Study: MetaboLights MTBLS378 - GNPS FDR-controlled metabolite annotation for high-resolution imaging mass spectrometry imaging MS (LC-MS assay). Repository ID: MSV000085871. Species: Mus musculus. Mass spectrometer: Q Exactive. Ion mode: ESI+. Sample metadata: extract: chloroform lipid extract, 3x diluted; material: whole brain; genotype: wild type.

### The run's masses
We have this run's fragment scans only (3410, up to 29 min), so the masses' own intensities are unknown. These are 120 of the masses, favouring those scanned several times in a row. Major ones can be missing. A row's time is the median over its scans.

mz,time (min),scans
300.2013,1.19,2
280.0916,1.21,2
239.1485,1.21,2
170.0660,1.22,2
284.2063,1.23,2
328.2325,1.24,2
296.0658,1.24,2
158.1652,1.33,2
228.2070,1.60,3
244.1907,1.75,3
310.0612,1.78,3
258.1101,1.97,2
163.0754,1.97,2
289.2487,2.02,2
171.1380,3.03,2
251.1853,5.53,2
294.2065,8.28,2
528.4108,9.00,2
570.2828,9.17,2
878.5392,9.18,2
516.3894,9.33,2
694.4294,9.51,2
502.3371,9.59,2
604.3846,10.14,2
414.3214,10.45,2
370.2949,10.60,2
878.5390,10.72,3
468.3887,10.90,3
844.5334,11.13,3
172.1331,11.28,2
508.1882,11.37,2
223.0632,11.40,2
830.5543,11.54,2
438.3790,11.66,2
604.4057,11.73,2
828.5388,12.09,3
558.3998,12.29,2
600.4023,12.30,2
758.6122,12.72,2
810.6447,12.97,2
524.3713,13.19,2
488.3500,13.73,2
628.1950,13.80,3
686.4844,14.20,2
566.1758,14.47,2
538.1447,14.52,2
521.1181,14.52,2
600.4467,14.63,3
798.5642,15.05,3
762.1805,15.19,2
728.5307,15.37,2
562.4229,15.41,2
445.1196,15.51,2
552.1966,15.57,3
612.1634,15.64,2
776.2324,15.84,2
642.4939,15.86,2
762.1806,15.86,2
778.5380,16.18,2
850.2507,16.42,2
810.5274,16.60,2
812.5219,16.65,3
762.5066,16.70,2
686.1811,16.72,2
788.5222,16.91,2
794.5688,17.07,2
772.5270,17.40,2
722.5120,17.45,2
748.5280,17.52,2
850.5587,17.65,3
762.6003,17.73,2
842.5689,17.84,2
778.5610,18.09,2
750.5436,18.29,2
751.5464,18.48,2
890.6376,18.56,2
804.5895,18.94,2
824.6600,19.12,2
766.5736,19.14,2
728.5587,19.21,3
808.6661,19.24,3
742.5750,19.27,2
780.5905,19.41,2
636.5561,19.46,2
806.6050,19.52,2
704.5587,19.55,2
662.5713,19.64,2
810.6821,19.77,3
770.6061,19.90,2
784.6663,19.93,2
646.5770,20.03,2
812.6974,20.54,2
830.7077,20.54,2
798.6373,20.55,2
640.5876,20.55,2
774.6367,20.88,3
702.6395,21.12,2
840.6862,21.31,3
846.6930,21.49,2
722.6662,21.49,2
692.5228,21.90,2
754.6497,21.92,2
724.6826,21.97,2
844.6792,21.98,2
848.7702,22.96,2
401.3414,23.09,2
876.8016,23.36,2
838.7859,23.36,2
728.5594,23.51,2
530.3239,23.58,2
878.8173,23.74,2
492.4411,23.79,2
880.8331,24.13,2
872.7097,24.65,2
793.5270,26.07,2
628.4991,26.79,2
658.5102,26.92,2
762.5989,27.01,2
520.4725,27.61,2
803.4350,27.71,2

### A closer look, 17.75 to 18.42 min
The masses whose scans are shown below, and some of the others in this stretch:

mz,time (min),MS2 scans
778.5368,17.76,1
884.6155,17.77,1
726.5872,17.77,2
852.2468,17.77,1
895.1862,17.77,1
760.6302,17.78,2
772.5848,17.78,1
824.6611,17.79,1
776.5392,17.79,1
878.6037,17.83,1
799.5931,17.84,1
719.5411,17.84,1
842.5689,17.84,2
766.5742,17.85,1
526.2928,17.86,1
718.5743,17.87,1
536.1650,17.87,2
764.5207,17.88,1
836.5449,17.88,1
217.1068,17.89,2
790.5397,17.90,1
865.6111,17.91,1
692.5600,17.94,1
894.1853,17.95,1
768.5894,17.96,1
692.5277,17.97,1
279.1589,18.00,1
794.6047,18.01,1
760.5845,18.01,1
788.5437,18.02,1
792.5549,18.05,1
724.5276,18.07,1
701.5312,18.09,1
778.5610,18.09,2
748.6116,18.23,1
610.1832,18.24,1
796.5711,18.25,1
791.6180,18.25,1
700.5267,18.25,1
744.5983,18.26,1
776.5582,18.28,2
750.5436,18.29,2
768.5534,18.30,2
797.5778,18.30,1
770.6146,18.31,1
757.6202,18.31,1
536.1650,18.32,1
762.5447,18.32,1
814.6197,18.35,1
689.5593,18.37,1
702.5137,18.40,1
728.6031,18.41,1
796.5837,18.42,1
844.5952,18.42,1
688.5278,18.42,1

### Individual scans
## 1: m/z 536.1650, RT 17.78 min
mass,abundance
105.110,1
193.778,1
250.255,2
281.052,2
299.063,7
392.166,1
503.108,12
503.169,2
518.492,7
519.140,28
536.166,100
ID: Reads as siloxane background ion. This scan alone may not settle the call.

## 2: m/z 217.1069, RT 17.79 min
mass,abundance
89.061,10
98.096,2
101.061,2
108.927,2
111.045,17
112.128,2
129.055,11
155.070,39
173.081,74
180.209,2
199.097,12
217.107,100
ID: Tentatively Lactone G (AA-DEG), O=C1CCCCC(=O)OCCOCCO1 (C10H16O5, [M+H]+). This scan alone may not settle the call.
Structure candidates for C10H16O5 [M+H]+, most likely first:
Lactone G (AA-DEG), O=C1CCCCC(=O)OCCOCCO1, p=0.58
not listed, p=0.42
Peaks:
m/z 89.061 C4H9O2+
m/z 111.045 C6H7O2+
m/z 129.055 C6H9O3+
m/z 155.070 C8H11O3+
m/z 173.081 C8H13O4+
m/z 199.097 C10H15O4+
m/z 217.107 C10H17O5+ (precursor)

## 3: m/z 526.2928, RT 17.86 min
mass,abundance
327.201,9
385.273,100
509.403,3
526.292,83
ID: Lipid: LPE 22:6 (C27H44NO7P, [M+H]+).
Peaks:
m/z 385.273 C25H37O3+
m/z 526.292 C27H45NO7P+ (precursor)

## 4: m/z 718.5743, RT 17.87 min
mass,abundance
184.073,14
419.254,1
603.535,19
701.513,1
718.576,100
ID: Probably PC O-32:1, C40H80NO7P, as [M+H]+.
Peaks:
m/z 184.073 C5H15NO4P+
m/z 603.535 C39H71O4+
m/z 718.576 C40H81NO7P+ (precursor)

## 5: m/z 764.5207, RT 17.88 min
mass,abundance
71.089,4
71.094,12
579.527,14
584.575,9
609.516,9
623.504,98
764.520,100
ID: Level 3: PE 38:6 | C43H74NO8P | [M+H]+. Only the total of carbons and double bonds is known.
Peaks:
m/z 584.575 C40H74NO+
m/z 623.504 C41H67O4+
m/z 764.520 C43H75NO8P+ (precursor)

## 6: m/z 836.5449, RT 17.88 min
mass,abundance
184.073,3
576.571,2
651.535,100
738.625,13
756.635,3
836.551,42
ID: [M+H]+ of PS 40:6, C46H78NO10P (rule-based lipid annotation).

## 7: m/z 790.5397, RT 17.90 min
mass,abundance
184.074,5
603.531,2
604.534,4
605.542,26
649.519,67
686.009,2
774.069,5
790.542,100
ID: Tentative composition C45H77NO8P+. Class: Glycerophospholipids.
Peaks:
m/z 184.074 C5H15NO4P+
m/z 604.534 C38H70NO4+
m/z 649.519 C43H69O4+
m/z 790.542 C45H77NO8P+ (precursor)

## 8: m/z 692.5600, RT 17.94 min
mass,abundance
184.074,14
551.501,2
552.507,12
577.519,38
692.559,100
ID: Probably PC O-30:0, C38H78NO7P, as [M+H]+. This scan alone may not settle the call.
Peaks:
m/z 184.074 C5H15NO4P+
m/z 577.519 C37H69O4+
m/z 692.559 C38H79NO7P+ (precursor)

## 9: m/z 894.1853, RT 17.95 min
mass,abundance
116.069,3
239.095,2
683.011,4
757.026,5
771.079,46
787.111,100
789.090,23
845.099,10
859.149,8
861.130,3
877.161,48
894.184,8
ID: Reads as siloxane background ion. This scan alone may not settle the call.

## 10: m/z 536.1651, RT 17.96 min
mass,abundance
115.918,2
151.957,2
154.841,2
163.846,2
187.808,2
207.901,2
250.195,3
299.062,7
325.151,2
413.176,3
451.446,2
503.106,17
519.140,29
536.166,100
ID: Reads as siloxane background ion. This scan alone may not settle the call.

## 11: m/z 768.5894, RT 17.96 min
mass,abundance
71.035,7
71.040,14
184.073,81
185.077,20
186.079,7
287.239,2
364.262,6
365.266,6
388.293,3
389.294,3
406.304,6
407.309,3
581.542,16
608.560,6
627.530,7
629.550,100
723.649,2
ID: [M+H]+ of PC O-36:4, C44H82NO7P (rule-based lipid annotation).
Peaks:
m/z 184.073 C5H15NO4P+
m/z 365.266 C22H37O4+
m/z 608.560 C38H74NO4+
m/z 629.550 C41H73O4+

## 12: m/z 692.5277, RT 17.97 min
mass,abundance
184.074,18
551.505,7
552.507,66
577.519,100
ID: Tentative composition C37H75NO8P+. This scan alone may not settle the call.
Peaks:
m/z 184.074 C5H15NO4P+
m/z 551.505 C35H67O4+

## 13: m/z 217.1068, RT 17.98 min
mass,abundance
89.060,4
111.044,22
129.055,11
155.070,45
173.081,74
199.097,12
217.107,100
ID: Tentatively Lactone G (AA-DEG), O=C1CCCCC(=O)OCCOCCO1 or a related isomer (C10H16O5, [M+H]+).
Structure candidates, most likely first:
Lactone G (AA-DEG), O=C1CCCCC(=O)OCCOCCO1 as [M+H]+, p=0.32
bis(2-hydroxyethyl) hexanedioate, O=C(CCCCC(=O)OCCO)OCCO as [M+H-H2O]+, p=0.07
6-[2-(2-hydroxyethoxy)ethoxy]-6-oxohexanoic acid, O=C(O)CCCCC(=O)OCCOCCO as [M+H-H2O]+, p=0.06
not listed, p=0.55
Peaks:
m/z 89.060 C4H9O2+
m/z 111.044 C6H7O2+
m/z 129.055 C6H9O3+
m/z 155.070 C8H11O3+
m/z 173.081 C8H13O4+
m/z 199.097 C10H15O4+
m/z 217.107 C10H17O5+ (precursor)

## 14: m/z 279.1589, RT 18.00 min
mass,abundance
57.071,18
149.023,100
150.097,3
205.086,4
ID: C16H23O4+; most likely C16H22O4 as [M+H]+. No structure assigned. Class: Benzene and substituted derivatives.
Peaks:
m/z 57.071 C4H9+
m/z 149.023 C8H5O3+
m/z 205.086 C12H13O3+

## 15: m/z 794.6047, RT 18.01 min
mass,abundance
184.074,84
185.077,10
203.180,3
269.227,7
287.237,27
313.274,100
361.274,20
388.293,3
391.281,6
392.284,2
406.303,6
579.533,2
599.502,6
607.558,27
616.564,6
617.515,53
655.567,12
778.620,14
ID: Level 3: PC O-38:5 | C46H84NO7P | [M+H]+.
Peaks:
m/z 184.074 C5H15NO4P+
m/z 269.227 C20H29+
m/z 287.237 C20H31O+
m/z 313.274 C19H37O3+
m/z 361.274 C23H37O3+
m/z 391.281 C24H39O4+
m/z 655.567 C43H75O4+

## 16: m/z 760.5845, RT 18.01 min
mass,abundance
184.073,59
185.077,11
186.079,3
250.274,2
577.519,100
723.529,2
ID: [M+H]+ of PC 34:1, C42H82NO8P (rule-based lipid annotation).
Peaks:
m/z 184.073 C5H15NO4P+
m/z 577.519 C37H69O4+

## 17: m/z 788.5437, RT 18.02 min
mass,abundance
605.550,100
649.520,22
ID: Tentative composition C42H79NO10P+.
Peaks:
m/z 605.550 C39H73O4+
m/z 649.520 C36H74O7P+

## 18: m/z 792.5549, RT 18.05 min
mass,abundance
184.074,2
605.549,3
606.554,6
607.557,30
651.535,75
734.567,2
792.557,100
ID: [M+H]+ of PE 40:6, C45H78NO8P (rule-based lipid annotation).
Peaks:
m/z 651.535 C43H71O4+
m/z 792.557 C45H79NO8P+ (precursor)

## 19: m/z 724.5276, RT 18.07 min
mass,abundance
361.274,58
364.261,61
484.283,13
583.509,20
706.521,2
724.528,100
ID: Tentatively the lipid PE O-36:5 (C41H74NO7P, [M+H]+).
Peaks:
m/z 361.274 C23H37O3+
m/z 484.283 C25H43NO6P+
m/z 583.509 C39H67O3+
m/z 724.528 C41H75NO7P+ (precursor)

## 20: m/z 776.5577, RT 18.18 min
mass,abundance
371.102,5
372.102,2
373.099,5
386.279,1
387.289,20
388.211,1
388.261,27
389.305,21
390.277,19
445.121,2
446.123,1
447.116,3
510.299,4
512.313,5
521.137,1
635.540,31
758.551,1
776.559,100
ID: C45H79NO7P+; most likely C45H78NO7P as [M+H]+. No structure assigned. Class: Glycerophospholipids.
Peaks:
m/z 387.289 C25H39O3+
m/z 389.305 C25H41O3+
m/z 510.299 C27H45NO6P+
m/z 512.313 C27H47NO6P+
m/z 635.540 C43H71O3+
m/z 776.559 C45H79NO7P+ (precursor)

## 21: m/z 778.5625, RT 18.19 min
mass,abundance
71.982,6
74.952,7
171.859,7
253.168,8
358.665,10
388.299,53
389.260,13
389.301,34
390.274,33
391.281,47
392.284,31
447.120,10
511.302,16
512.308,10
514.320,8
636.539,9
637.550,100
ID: Tentatively the lipid PE O-40:7 (C45H78NO7P, [M+H]+). What was isolated is the M+2 isotope of that ion.

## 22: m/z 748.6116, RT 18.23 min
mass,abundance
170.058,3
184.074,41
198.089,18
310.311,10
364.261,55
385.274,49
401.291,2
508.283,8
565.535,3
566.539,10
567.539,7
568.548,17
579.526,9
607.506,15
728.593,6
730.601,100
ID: Neutral losses: H2O to 730.601, C6H12O6 to 568.548. Candidate ion formulas, none certain: C44H83N3O4P+ 0.40.

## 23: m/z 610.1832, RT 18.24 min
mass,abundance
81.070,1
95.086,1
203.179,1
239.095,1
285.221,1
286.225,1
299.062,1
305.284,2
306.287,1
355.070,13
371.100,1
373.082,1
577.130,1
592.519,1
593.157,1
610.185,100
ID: Reads as siloxane background ion. This scan alone may not settle the call.

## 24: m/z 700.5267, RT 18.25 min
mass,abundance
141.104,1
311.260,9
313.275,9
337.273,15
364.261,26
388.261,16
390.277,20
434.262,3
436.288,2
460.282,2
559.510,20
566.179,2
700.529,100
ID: C39H75NO7P+; most likely C39H74NO7P as [M+H]+. No structure assigned. Class: Glycerophospholipids. This scan alone may not settle the call.
Peaks:
m/z 311.260 C19H35O3+
m/z 313.275 C19H37O3+
m/z 337.273 C21H37O3+
m/z 388.261 C20H39NO4P+
m/z 390.277 C20H41NO4P+
m/z 460.282 C23H43NO6P+
m/z 559.510 C37H67O3+
m/z 700.529 C39H75NO7P+ (precursor)

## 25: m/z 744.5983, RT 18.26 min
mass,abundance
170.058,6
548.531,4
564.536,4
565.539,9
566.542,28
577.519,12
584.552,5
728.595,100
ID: Tentative composition C42H82NO9+. Much of the strong signal is not assigned to this ion.

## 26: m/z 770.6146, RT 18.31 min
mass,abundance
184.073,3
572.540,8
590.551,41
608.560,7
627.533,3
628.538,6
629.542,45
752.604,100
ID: Tentative composition C44H84NO9+. This scan alone may not settle the call.
Peaks:
m/z 572.540 C38H70NO2+
m/z 590.551 C38H72NO3+
m/z 608.560 C38H74NO4+
m/z 629.542 C37H73O7+
m/z 752.604 C44H82NO8+

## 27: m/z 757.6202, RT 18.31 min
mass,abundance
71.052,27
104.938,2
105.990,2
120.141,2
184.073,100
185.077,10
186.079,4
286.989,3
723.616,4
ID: SM 38:2;O2, C43H85N2O6P, [M+H]+; sphingomyelin by its class-specific fragments. Sum composition; the individual chains are not resolved.
Peaks:
m/z 184.073 C5H15NO4P+

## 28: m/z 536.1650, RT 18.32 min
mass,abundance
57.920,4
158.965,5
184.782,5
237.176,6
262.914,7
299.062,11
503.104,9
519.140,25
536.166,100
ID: Reads as siloxane background ion. This scan alone may not settle the call.

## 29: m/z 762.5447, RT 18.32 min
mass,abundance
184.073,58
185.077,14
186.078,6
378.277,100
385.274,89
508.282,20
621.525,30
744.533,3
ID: Ion formula C44H77NO7P+; adduct and structure open. Class: Glycerophospholipids.
Peaks:
m/z 184.073 C5H15NO4P+
m/z 508.282 C27H43NO6P+
m/z 621.525 C42H69O3+

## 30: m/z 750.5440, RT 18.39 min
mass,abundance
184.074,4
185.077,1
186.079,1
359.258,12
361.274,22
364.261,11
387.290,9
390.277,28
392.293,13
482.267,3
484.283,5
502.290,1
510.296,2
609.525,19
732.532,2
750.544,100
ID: Ion formula C43H77NO7P+; adduct and structure open. Class: Glycerophospholipids.
Peaks:
m/z 184.074 C5H15NO4P+
m/z 359.258 C23H35O3+
m/z 361.274 C23H37O3+
m/z 387.290 C25H39O3+
m/z 482.267 C25H41NO6P+
m/z 484.283 C25H43NO6P+
m/z 510.296 C27H45NO6P+
m/z 609.525 C41H69O3+
m/z 732.532 C43H75NO6P+
m/z 750.544 C43H77NO7P+ (precursor)

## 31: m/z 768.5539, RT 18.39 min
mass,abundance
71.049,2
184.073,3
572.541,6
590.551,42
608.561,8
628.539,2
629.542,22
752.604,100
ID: Tentative composition C43H79NO8P+. Much of the strong signal is not assigned to this ion.

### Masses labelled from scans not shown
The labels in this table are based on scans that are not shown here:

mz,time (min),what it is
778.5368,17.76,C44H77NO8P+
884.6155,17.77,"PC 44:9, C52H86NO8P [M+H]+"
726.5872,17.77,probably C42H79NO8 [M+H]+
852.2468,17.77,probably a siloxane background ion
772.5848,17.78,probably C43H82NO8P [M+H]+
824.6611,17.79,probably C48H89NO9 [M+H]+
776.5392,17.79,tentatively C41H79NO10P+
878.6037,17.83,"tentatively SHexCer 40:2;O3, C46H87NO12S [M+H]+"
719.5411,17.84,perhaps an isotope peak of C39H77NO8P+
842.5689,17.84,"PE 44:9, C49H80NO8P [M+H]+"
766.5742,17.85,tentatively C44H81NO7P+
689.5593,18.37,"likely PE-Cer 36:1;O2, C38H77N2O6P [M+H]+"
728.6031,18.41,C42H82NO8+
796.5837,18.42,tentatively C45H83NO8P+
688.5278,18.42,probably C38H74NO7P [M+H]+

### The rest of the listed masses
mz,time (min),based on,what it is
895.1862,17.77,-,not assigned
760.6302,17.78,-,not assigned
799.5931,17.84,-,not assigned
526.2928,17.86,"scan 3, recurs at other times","LPE 22:6, C27H44NO7P [M+H]+ (perhaps background, or a peak's tail)"
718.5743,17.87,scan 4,"likely PC O-32:1, C40H80NO7P [M+H]+"
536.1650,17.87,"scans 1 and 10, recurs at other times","probably a siloxane background ion (perhaps background, or a peak's tail)"
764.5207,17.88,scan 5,"PE 38:6, C43H74NO8P [M+H]+"
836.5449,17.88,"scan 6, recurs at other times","PS 40:6, C46H78NO10P [M+H]+ (perhaps background, or a peak's tail)"
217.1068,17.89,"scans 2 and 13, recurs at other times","tentatively Lactone G (AA-DEG), C10H16O5 [M+H]+, usually a lab contaminant (perhaps background, or a peak's tail)"
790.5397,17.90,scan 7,tentatively C45H77NO8P+
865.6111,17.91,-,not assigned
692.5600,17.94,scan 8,"likely PC O-30:0, C38H78NO7P [M+H]+"
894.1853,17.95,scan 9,probably a siloxane background ion
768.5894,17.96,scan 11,"PC O-36:4, C44H82NO7P [M+H]+"
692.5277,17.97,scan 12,tentatively C37H75NO8P+
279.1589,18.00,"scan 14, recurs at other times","probably C16H22O4 [M+H]+ (perhaps background, or a peak's tail)"
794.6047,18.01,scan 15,"PC O-38:5, C46H84NO7P [M+H]+"
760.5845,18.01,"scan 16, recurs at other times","PC 34:1, C42H82NO8P [M+H]+ (perhaps background, or a peak's tail)"
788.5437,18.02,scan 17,tentatively C42H79NO10P+
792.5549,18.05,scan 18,"PE 40:6, C45H78NO8P [M+H]+"
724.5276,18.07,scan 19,"tentatively PE O-36:5, C41H74NO7P [M+H]+"
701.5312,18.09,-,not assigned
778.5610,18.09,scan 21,perhaps an isotope peak of C45H79NO7P+
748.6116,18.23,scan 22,not assigned
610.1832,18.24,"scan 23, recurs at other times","probably a siloxane background ion (perhaps background, or a peak's tail)"
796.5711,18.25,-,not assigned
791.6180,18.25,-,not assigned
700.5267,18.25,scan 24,probably C39H74NO7P [M+H]+
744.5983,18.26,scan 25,tentatively C42H82NO9+ (the spectrum may be mixed)
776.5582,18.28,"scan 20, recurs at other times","probably C45H78NO7P [M+H]+ (perhaps background, or a peak's tail)"
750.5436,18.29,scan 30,C43H77NO7P+
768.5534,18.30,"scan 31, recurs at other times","tentatively C43H79NO8P+ (the spectrum may be mixed) (perhaps background, or a peak's tail)"
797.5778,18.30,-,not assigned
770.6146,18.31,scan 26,tentatively C44H84NO9+
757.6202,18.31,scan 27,"SM 38:2;O2, C43H85N2O6P [M+H]+"
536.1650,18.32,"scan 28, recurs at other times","probably a siloxane background ion (perhaps background, or a peak's tail)"
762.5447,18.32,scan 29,C44H77NO7P+
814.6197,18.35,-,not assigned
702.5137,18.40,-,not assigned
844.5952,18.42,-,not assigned